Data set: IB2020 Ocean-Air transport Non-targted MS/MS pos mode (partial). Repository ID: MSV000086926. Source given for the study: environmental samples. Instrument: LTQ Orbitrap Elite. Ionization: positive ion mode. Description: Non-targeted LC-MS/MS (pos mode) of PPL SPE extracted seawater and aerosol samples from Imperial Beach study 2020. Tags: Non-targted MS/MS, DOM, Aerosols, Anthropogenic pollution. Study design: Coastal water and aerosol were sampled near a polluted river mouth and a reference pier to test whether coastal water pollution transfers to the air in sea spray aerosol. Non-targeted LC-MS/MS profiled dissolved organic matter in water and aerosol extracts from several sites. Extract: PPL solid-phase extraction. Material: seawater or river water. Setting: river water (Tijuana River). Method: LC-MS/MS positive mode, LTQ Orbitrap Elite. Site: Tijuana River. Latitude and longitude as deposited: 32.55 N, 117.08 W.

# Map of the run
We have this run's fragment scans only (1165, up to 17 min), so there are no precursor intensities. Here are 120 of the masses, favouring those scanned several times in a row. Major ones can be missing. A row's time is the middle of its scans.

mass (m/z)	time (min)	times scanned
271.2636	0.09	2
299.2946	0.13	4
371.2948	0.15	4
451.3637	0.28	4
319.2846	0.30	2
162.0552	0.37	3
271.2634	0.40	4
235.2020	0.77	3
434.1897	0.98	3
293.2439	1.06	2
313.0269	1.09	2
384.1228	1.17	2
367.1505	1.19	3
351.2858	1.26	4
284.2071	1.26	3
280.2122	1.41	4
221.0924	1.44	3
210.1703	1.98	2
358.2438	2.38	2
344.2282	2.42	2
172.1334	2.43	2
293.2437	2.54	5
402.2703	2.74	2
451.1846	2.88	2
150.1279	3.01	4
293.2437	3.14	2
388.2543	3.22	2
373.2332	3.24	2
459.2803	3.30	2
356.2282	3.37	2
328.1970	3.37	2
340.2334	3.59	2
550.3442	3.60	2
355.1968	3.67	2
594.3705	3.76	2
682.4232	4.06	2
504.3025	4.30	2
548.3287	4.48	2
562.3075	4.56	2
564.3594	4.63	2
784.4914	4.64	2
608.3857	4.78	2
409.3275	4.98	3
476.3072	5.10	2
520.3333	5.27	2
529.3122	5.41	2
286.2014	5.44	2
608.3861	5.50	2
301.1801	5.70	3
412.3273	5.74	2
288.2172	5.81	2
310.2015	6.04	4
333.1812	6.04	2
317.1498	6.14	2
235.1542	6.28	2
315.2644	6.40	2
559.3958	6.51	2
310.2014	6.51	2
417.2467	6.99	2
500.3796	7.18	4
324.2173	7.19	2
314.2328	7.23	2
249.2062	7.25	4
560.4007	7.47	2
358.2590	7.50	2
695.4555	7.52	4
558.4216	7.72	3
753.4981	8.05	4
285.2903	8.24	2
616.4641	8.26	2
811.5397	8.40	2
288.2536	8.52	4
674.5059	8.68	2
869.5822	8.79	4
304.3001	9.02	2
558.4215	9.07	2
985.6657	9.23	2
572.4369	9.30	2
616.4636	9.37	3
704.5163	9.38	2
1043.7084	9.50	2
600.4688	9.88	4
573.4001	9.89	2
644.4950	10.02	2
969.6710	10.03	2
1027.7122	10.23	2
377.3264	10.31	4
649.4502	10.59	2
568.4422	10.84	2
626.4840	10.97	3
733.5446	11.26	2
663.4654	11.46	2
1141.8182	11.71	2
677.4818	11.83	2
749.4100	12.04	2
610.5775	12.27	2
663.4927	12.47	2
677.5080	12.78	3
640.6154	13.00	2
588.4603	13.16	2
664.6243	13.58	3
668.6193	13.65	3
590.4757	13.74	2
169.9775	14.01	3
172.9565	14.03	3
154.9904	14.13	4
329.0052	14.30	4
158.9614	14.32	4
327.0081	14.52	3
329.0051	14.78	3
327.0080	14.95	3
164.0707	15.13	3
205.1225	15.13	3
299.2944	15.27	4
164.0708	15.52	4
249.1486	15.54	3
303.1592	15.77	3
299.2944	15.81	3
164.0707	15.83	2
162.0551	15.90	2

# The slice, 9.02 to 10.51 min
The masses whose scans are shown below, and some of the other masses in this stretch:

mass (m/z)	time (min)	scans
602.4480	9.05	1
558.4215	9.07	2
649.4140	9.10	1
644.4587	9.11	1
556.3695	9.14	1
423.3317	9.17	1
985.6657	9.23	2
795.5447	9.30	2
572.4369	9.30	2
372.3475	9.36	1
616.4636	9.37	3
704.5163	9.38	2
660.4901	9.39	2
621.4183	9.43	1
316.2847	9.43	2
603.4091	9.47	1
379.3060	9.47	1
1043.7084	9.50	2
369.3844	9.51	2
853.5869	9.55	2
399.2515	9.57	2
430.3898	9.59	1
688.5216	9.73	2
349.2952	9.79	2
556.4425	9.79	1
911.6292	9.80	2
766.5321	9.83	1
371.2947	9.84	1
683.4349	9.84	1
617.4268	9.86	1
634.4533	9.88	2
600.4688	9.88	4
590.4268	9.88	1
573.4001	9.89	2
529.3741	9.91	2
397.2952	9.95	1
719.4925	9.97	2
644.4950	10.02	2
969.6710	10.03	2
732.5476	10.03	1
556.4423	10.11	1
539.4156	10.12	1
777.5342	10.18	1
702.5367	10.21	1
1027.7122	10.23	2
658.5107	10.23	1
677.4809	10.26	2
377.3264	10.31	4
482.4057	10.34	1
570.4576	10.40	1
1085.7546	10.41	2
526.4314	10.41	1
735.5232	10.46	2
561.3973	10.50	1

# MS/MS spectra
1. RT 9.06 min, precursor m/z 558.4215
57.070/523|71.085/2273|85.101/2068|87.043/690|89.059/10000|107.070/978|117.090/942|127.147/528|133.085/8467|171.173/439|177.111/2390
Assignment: [M+NH4]+ of C27H56O10; best candidate, uncertain: CCCCCCCCCOCCOCCOCCOCCOCCOCCOCCOCCOCCO. Estimated probability 0.54. Likely class: Organooxygen compounds.
Annotated peaks: 57.070 = C4H9+; 71.085 = C5H11+; 85.101 = C6H13+; 87.043 = C4H7O2+; 89.059 = C4H9O2+; 107.070 = C4H11O3+; 117.090 = C6H13O2+; 127.147 = C9H19+; 133.085 = C6H13O3+; 171.173 = C11H23O+; 177.111 = C8H17O4+
Candidates for C27H56O10 [M+NH4]+, with the chance of each: CCCCCCCCCOCCOCCOCCOCCOCCOCCOCCOCCOCCO (54%); not listed (46%)

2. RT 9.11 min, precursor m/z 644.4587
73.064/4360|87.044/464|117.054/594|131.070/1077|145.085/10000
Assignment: C31H66NO12+; most likely C31H62O12 as [M+NH4]+. No structure assigned. Estimated probability 0.73.
Annotated peaks: 73.064 = C4H9O+; 87.044 = C4H7O2+; 117.054 = C5H9O3+; 131.070 = C6H11O3+; 145.085 = C7H13O3+

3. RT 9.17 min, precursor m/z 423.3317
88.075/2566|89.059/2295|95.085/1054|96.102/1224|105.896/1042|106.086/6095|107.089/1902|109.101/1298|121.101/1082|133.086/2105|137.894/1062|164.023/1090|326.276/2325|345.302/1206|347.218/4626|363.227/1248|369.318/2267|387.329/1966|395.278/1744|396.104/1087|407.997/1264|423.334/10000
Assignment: The ion is C22H47O7+. This scan alone may not settle the call.

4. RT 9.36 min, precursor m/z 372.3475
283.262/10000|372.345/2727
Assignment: Ion formula probably C22H46NO3+. Estimated probability 0.87.
Annotated peaks: 283.262 = C18H35O2+ loss of C4H11NO; 372.345 = C22H46NO3+ (precursor)

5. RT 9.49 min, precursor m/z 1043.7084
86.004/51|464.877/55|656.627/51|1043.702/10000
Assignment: Ion formula probably C52H105N2O14P2+. This ion alone may not settle the call. Estimated probability 0.73.

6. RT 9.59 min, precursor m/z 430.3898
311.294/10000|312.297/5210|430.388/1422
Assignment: [M]+ of C25H52NO4; a weak lead is bis(2-hydroxyethyl)-methyl-(2-octadecanoyloxyethyl)azanium, CCCCCCCCCCCCCCCCCC(=O)OCC[N+](C)(CCO)CCO or something close to it. Estimated probability 0.62.
Annotated peaks: 311.294 = C20H39O2+; 430.388 = C25H52NO4+ (precursor)

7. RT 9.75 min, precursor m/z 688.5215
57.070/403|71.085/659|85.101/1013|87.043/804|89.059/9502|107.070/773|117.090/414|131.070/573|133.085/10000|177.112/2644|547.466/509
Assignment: [M+NH4]+ of C34H70O12; a weak lead is CCCCCCCCCCCCOCCOCCOCCOCCOCCOCCOCCOCCOCCOCCOCCO or something close to it. Estimated probability 0.54. Likely class: Organooxygen compounds.
Annotated peaks: 57.070 = C4H9+; 71.085 = C5H11+; 85.101 = C6H13+; 87.043 = C4H7O2+; 89.059 = C4H9O2+; 107.070 = C4H11O3+; 117.090 = C6H13O2+; 131.070 = C6H11O3+; 133.085 = C6H13O3+; 177.112 = C8H17O4+

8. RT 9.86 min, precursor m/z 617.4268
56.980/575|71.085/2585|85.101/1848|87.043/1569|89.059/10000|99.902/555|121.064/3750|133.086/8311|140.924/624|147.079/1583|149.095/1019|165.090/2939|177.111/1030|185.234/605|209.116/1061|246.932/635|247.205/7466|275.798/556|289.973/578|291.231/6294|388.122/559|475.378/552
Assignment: [M+H]+ of C33H60O10, probably Nonoxynol-9, CCCCCCCCCc1ccc(OCCOCCOCCOCCOCCOCCOCCOCCOCCO)cc1. Estimated probability 0.73. Likely class: Phenol ethers.
Annotated peaks: 71.085 = C5H11+ (*CCCCC); 85.101 = C6H13+ (*CCCCCC); 87.043 = C4H7O2+; 89.059 = C4H9O2+ (*CCOCCO); 121.064 = C8H9O+; 133.086 = C6H13O3+ (*CCOCCOCCO); 147.079 = C10H11O+; 149.095 = C10H13O+; 165.090 = C10H13O2+; 177.111 = C8H17O4+ (*CCOCCOCCOCCO); 209.116 = C12H17O3+; 247.205 = C17H27O+ (*CCOc1ccc(CCCCCCCCC)cc1); 291.231 = C19H31O2+ (*CCOCCOc1ccc(CCCCCCCCC)cc1); 475.378 = C30H51O4+
Candidates for C33H60O10 [M+H]+, with the chance of each: Nonoxynol-9, CCCCCCCCCc1ccc(OCCOCCOCCOCCOCCOCCOCCOCCOCCO)cc1 (73%); CCC(C)CC(C)(CC)c1ccc(OCCOCCOCCOCCOCCOCCOCCOCCOCCO)cc1 (4%); not listed (23%)

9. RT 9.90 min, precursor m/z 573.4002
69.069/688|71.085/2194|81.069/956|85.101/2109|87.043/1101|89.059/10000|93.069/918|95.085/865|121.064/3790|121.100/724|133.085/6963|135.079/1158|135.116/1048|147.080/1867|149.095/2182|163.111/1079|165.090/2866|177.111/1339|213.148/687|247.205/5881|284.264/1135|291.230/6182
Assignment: [M+H]+ of C31H56O9; a weak lead is CCCCCCCCCc1ccc(OCCOCCOCCOCCOCCOCCOCCOCCO)cc1 or something close to it. Estimated probability 0.52. Likely class: Phenol ethers.
Annotated peaks: 69.069 = C5H9+; 71.085 = C5H11+; 81.069 = C6H9+; 85.101 = C6H13+; 87.043 = C4H7O2+; 93.069 = C7H9+; 95.085 = C7H11+; 121.064 = C8H9O+; 121.100 = C9H13+; 135.079 = C9H11O+; 135.116 = C10H15+; 147.080 = C10H11O+; 149.095 = C10H13O+; 163.111 = C11H15O+; 165.090 = C10H13O2+; 213.148 = C12H21O3+; 247.205 = C17H27O+; 291.230 = C19H31O2+
Candidates for C31H56O9 [M+H]+, with the chance of each: CCCCCCCCCc1ccc(OCCOCCOCCOCCOCCOCCOCCOCCO)cc1 (24%); CCCCCCC(C)(C)c1ccc(OCCOCCOCCOCCOCCOCCOCCOCCO)cc1 (6%); CCC(C)CCC(CC)c1ccc(OCCOCCOCCOCCOCCOCCOCCOCCO)cc1 (3%); not listed (67%)

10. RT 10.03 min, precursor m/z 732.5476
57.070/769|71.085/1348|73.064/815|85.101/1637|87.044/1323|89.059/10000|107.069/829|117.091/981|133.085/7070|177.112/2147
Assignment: [M+NH4]+ of C36H74O13; a weak lead is CCCCCCCCCCCCOCCOCCOCCOCCOCCOCCOCCOCCOCCOCCOCCOCCO or something close to it. Estimated probability 0.52. Likely class: Organooxygen compounds.
Annotated peaks: 57.070 = C4H9+; 71.085 = C5H11+; 73.064 = C4H9O+; 85.101 = C6H13+; 87.044 = C4H7O2+; 89.059 = C4H9O2+; 107.069 = C4H11O3+; 117.091 = C6H13O2+; 133.085 = C6H13O3+; 177.112 = C8H17O4+
Candidates for C36H74O13 [M+NH4]+, with the chance of each: CCCCCCCCCCCCOCCOCCOCCOCCOCCOCCOCCOCCOCCOCCOCCOCCO (40%); not listed (60%)

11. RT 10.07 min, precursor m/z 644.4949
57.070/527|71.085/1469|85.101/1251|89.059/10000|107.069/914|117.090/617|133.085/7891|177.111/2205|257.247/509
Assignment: [M+NH4]+ of C32H66O11; a weak lead is CCCCCCCCCCCCOCCOCCOCCOCCOCCOCCOCCOCCOCCOCCO or something close to it. Estimated probability 0.51. Likely class: Organooxygen compounds.
Annotated peaks: 57.070 = C4H9+; 71.085 = C5H11+; 85.101 = C6H13+; 89.059 = C4H9O2+; 107.069 = C4H11O3+; 117.090 = C6H13O2+; 133.085 = C6H13O3+; 177.111 = C8H17O4+

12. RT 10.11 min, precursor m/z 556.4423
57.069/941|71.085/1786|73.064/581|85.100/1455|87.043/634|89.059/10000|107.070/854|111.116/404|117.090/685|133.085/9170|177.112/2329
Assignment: [M+NH4]+ of C28H58O9; a weak lead is Octaethylene glycol monododecyl ether, CCCCCCCCCCCCOCCOCCOCCOCCOCCOCCOCCOCCO or something close to it. Estimated probability 0.56. Likely class: Organooxygen compounds.
Annotated peaks: 57.069 = C4H9+; 71.085 = C5H11+; 73.064 = C4H9O+; 85.100 = C6H13+; 87.043 = C4H7O2+; 89.059 = C4H9O2+; 107.070 = C4H11O3+; 111.116 = C8H15+; 117.090 = C6H13O2+; 133.085 = C6H13O3+; 177.112 = C8H17O4+

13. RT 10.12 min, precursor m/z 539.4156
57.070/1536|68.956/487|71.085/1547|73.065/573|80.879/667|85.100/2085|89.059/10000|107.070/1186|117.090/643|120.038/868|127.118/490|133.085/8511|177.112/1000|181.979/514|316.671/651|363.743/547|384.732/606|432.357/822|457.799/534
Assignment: Comes out with scan 12, and the two masses fit one molecule, C28H58O9, as [M+NH4]+ there and [M+H]+ here. [M+H]+ of C28H58O9; a weak lead is Octaethylene glycol monododecyl ether, CCCCCCCCCCCCOCCOCCOCCOCCOCCOCCOCCOCCO or something close to it. Estimated probability 0.69. Likely class: Organooxygen compounds.
Annotated peaks: 57.070 = C4H9+; 71.085 = C5H11+; 73.065 = C4H9O+; 85.100 = C6H13+; 89.059 = C4H9O2+; 107.070 = C4H11O3+; 117.090 = C6H13O2+; 133.085 = C6H13O3+; 177.112 = C8H17O4+

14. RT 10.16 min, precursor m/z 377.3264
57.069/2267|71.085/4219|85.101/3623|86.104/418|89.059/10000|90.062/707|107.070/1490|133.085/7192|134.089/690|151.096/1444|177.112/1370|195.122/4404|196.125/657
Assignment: [M+H]+ of C21H44O5; a weak lead is 2-[2-[2-(2-tridecoxyethoxy)ethoxy]ethoxy]ethanol, CCCCCCCCCCCCCOCCOCCOCCOCCO or something close to it. Estimated probability 0.58. Likely class: Organooxygen compounds.
Annotated peaks: 57.069 = C4H9+; 71.085 = C5H11+; 85.101 = C6H13+; 107.070 = C4H11O3+; 151.096 = C6H15O4+; 195.122 = C8H19O5+

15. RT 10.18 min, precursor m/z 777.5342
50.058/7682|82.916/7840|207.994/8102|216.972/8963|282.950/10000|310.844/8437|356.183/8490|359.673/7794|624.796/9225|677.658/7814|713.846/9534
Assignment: Ion formula probably C39H78NaO13+. This ion alone may not settle the call. Some main peaks are unassigned, so the spectrum may be mixed.

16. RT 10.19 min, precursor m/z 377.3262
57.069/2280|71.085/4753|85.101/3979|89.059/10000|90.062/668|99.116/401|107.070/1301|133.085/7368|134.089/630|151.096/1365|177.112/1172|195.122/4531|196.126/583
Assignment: [M+H]+ of C21H44O5; a weak lead is 2-[2-[2-(2-tridecoxyethoxy)ethoxy]ethoxy]ethanol, CCCCCCCCCCCCCOCCOCCOCCOCCO or something close to it. Estimated probability 0.58.
Annotated peaks: 57.069 = C4H9+; 71.085 = C5H11+; 85.101 = C6H13+; 99.116 = C7H15+; 107.070 = C4H11O3+; 151.096 = C6H15O4+; 195.122 = C8H19O5+

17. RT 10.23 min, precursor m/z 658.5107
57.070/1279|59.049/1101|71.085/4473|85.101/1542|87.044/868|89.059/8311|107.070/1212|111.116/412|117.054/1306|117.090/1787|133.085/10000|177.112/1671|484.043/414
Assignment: [M+NH4]+ of C33H68O11; a weak lead is C13-Alcohol-10-ethoxylate, CCCCCCCCCCCCCOCCOCCOCCOCCOCCOCCOCCOCCOCCOCCO or something close to it. Estimated probability 0.52. Likely class: Organooxygen compounds.
Annotated peaks: 57.070 = C4H9+; 59.049 = C3H7O+; 71.085 = C5H11+; 85.101 = C6H13+; 87.044 = C4H7O2+; 89.059 = C4H9O2+; 107.070 = C4H11O3+; 111.116 = C8H15+; 117.054 = C5H9O3+; 117.090 = C6H13O2+; 133.085 = C6H13O3+; 177.112 = C8H17O4+
Candidates for C33H68O11 [M+NH4]+, with the chance of each: C13-Alcohol-10-ethoxylate, CCCCCCCCCCCCCOCCOCCOCCOCCOCCOCCOCCOCCOCCOCCO (24%); CC(C)CCCCCCCCCCOCCOCCOCCOCCOCCOCCOCCOCCOCCOCCO (4%); not listed (72%)

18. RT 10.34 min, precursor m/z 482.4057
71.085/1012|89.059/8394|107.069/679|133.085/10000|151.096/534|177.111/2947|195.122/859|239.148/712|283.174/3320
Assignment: C25H56NO7+; most likely C25H52O7 as [M+NH4]+. No structure assigned. Estimated probability 0.88.
Annotated peaks: 71.085 = C5H11+; 107.069 = C4H11O3+; 151.096 = C6H15O4+; 195.122 = C8H19O5+; 239.148 = C10H23O6+; 283.174 = C12H27O7+
Candidates for C25H52O7 [M+NH4]+, with the chance of each: CCCCCCCCCCCCCOCCOCCOCCOCCOCCOCCO (27%); CCCCCCCCCCCC(C)OCCOCCOCCOCCOCCOCCO (in silico) (8%); not listed (65%)

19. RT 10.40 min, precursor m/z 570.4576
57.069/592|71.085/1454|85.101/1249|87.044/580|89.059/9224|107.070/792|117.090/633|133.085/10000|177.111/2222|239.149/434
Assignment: [M+NH4]+ of C29H60O9; a weak lead is CCCCCCCCCCCCCOCCOCCOCCOCCOCCOCCOCCOCCO or something close to it. Estimated probability 0.52. Likely class: Organooxygen compounds.
Annotated peaks: 57.069 = C4H9+; 71.085 = C5H11+; 85.101 = C6H13+; 87.044 = C4H7O2+; 89.059 = C4H9O2+; 107.070 = C4H11O3+; 117.090 = C6H13O2+; 133.085 = C6H13O3+; 177.111 = C8H17O4+
Candidates for C29H60O9 [M+NH4]+, with the chance of each: CCCCCCCCCCCCCOCCOCCOCCOCCOCCOCCOCCOCCO (23%); CC(C)CCCCCCCCCCOCCOCCOCCOCCOCCOCCOCCOCCO (10%); not listed (67%)

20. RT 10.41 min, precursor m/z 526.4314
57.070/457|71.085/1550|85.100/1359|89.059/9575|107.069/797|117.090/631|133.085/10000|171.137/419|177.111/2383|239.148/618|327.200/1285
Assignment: [M+NH4]+ of C27H56O8; a weak lead is CCCCCCCCCCCCCOCCOCCOCCOCCOCCOCCOCCO or something close to it. Estimated probability 0.52. Likely class: Organooxygen compounds.
Annotated peaks: 57.070 = C4H9+; 71.085 = C5H11+; 85.100 = C6H13+; 107.069 = C4H11O3+; 117.090 = C6H13O2+; 171.137 = C10H19O2+; 239.148 = C10H23O6+; 327.200 = C14H31O8+
Candidates for C27H56O8 [M+NH4]+, with the chance of each: CCCCCCCCCCCCCOCCOCCOCCOCCOCCOCCOCCO (39%); CC(C)CCCCCCCCCCOCCOCCOCCOCCOCCOCCOCCO (4%); not listed (57%)

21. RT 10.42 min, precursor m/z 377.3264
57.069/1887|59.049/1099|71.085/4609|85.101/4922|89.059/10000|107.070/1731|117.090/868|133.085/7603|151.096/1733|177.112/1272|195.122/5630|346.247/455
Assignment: [M+H]+ of C21H44O5; a weak lead is 2-[2-[2-(2-tridecoxyethoxy)ethoxy]ethoxy]ethanol, CCCCCCCCCCCCCOCCOCCOCCOCCO or something close to it. Estimated probability 0.58. Likely class: Organooxygen compounds.
Annotated peaks: 57.069 = C4H9+; 59.049 = C3H7O+; 71.085 = C5H11+; 85.101 = C6H13+; 107.070 = C4H11O3+; 117.090 = C6H13O2+; 151.096 = C6H15O4+; 195.122 = C8H19O5+

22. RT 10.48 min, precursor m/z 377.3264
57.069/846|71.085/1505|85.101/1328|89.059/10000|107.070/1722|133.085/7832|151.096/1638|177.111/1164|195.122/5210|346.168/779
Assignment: [M+H]+ of C21H44O5; a weak lead is 2-[2-[2-(2-tridecoxyethoxy)ethoxy]ethoxy]ethanol, CCCCCCCCCCCCCOCCOCCOCCOCCO or something close to it. Estimated probability 0.57. Likely class: Organooxygen compounds.
Annotated peaks: 57.069 = C4H9+; 71.085 = C5H11+; 85.101 = C6H13+; 107.070 = C4H11O3+; 151.096 = C6H15O4+; 195.122 = C8H19O5+

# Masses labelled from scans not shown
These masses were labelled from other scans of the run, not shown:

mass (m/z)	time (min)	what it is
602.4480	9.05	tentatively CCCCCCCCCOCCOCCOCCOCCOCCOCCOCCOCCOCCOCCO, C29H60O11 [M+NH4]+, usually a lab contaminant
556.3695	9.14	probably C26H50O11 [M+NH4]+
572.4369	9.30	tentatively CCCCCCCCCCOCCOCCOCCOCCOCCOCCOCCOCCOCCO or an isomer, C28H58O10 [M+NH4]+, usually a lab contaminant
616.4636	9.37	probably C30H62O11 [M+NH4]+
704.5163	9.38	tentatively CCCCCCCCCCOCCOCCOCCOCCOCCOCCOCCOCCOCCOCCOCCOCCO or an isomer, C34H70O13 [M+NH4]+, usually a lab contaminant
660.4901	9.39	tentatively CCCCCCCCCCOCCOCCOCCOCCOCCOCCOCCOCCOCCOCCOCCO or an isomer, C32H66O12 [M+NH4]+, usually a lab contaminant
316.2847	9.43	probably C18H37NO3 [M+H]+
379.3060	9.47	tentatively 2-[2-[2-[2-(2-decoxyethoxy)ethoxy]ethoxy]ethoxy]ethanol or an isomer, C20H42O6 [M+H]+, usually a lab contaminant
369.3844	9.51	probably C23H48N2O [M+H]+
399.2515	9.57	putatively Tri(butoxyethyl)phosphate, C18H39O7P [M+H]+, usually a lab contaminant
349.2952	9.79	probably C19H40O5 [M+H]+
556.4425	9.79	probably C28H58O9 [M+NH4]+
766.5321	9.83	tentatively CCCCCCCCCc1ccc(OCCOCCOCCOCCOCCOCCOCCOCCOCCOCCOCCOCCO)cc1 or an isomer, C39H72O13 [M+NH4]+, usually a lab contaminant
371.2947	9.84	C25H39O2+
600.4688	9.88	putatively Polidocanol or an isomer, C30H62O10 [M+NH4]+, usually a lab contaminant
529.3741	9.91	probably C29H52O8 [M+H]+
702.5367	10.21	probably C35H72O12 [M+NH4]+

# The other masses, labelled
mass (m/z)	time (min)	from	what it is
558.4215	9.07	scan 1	tentatively CCCCCCCCCOCCOCCOCCOCCOCCOCCOCCOCCOCCO, C27H56O10 [M+NH4]+, usually a lab contaminant
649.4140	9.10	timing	probably [M+Na]+ of the molecule that gives 644.4587 (C31H62O12)
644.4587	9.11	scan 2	probably C31H62O12 [M+NH4]+
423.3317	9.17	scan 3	probably C22H47O7+
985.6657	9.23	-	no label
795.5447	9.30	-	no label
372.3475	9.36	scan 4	tentatively C22H46NO3+
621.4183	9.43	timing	probably [M+Na]+ of the molecule that gives 616.4636 (C30H62O11)
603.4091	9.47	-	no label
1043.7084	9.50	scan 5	tentatively C52H105N2O14P2+
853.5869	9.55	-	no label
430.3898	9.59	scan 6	tentatively bis(2-hydroxyethyl)-methyl-(2-octadecanoyloxyethyl)azanium or an isomer, C25H52NO4 [M]+, usually a lab contaminant
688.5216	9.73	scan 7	tentatively CCCCCCCCCCCCOCCOCCOCCOCCOCCOCCOCCOCCOCCOCCOCCO or an isomer, C34H70O12 [M+NH4]+, usually a lab contaminant
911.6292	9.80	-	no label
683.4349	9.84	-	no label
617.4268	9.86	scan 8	likely Nonoxynol-9, C33H60O10 [M+H]+, usually a lab contaminant
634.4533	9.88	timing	probably [M+NH4]+ of the molecule that gives 617.4268 (likely Nonoxynol-9), usually a lab contaminant
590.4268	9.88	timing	probably [M+NH4]+ of the molecule that gives 573.4001 (tentatively CCCCCCCCCc1ccc(OCCOCCOCCOCCOCCOCCOCCOCCO)cc1 or an isomer), usually a lab contaminant
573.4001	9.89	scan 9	tentatively CCCCCCCCCc1ccc(OCCOCCOCCOCCOCCOCCOCCOCCO)cc1 or an isomer, C31H56O9 [M+H]+, usually a lab contaminant
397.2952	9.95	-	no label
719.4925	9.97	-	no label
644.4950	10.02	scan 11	tentatively CCCCCCCCCCCCOCCOCCOCCOCCOCCOCCOCCOCCOCCOCCO or an isomer, C32H66O11 [M+NH4]+, usually a lab contaminant
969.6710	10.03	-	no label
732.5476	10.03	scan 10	tentatively CCCCCCCCCCCCOCCOCCOCCOCCOCCOCCOCCOCCOCCOCCOCCOCCO or an isomer, C36H74O13 [M+NH4]+, usually a lab contaminant
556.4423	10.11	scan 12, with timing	probably [M+NH4]+ of the molecule that gives 539.4156 (tentatively Octaethylene glycol monododecyl ether or an isomer), usually a lab contaminant
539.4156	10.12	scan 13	tentatively Octaethylene glycol monododecyl ether or an isomer, C28H58O9 [M+H]+, usually a lab contaminant
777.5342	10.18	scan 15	tentatively C39H78NaO13+ (the spectrum may be mixed)
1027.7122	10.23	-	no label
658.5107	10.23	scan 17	tentatively C13-Alcohol-10-ethoxylate or an isomer, C33H68O11 [M+NH4]+, usually a lab contaminant
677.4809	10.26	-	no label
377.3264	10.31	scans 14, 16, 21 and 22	tentatively 2-[2-[2-(2-tridecoxyethoxy)ethoxy]ethoxy]ethanol or an isomer, C21H44O5 [M+H]+, usually a lab contaminant
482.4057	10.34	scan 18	probably C25H52O7 [M+NH4]+
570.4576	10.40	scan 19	tentatively CCCCCCCCCCCCCOCCOCCOCCOCCOCCOCCOCCOCCO or an isomer, C29H60O9 [M+NH4]+, usually a lab contaminant
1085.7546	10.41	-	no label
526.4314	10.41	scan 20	tentatively CCCCCCCCCCCCCOCCOCCOCCOCCOCCOCCOCCO or an isomer, C27H56O8 [M+NH4]+, usually a lab contaminant
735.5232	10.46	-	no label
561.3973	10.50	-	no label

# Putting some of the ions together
- At 9.11 min, 2 masses probably come from one molecule, C31H62O12: 644.4587 [M+NH4]+ and 649.4140 [M+Na]+.
- At 9.37 min, 2 masses probably come from one molecule, C30H62O11: 616.4636 [M+NH4]+ and 621.4183 [M+Na]+.
- At 9.86 min, 2 masses probably come from one molecule, likely Nonoxynol-9 (C33H60O10), usually a lab contaminant: 617.4268 [M+H]+ and 634.4533 [M+NH4]+.
- At 9.89 min, 2 masses probably come from one molecule, tentatively CCCCCCCCCc1ccc(OCCOCCOCCOCCOCCOCCOCCOCCO)cc1 or an isomer (C31H56O9), usually a lab contaminant: 573.4001 [M+H]+ and 590.4268 [M+NH4]+.
- At 10.12 min, 2 masses probably come from one molecule, tentatively Octaethylene glycol monododecyl ether or an isomer (C28H58O9), usually a lab contaminant: 539.4156 [M+H]+ and 556.4423 [M+NH4]+.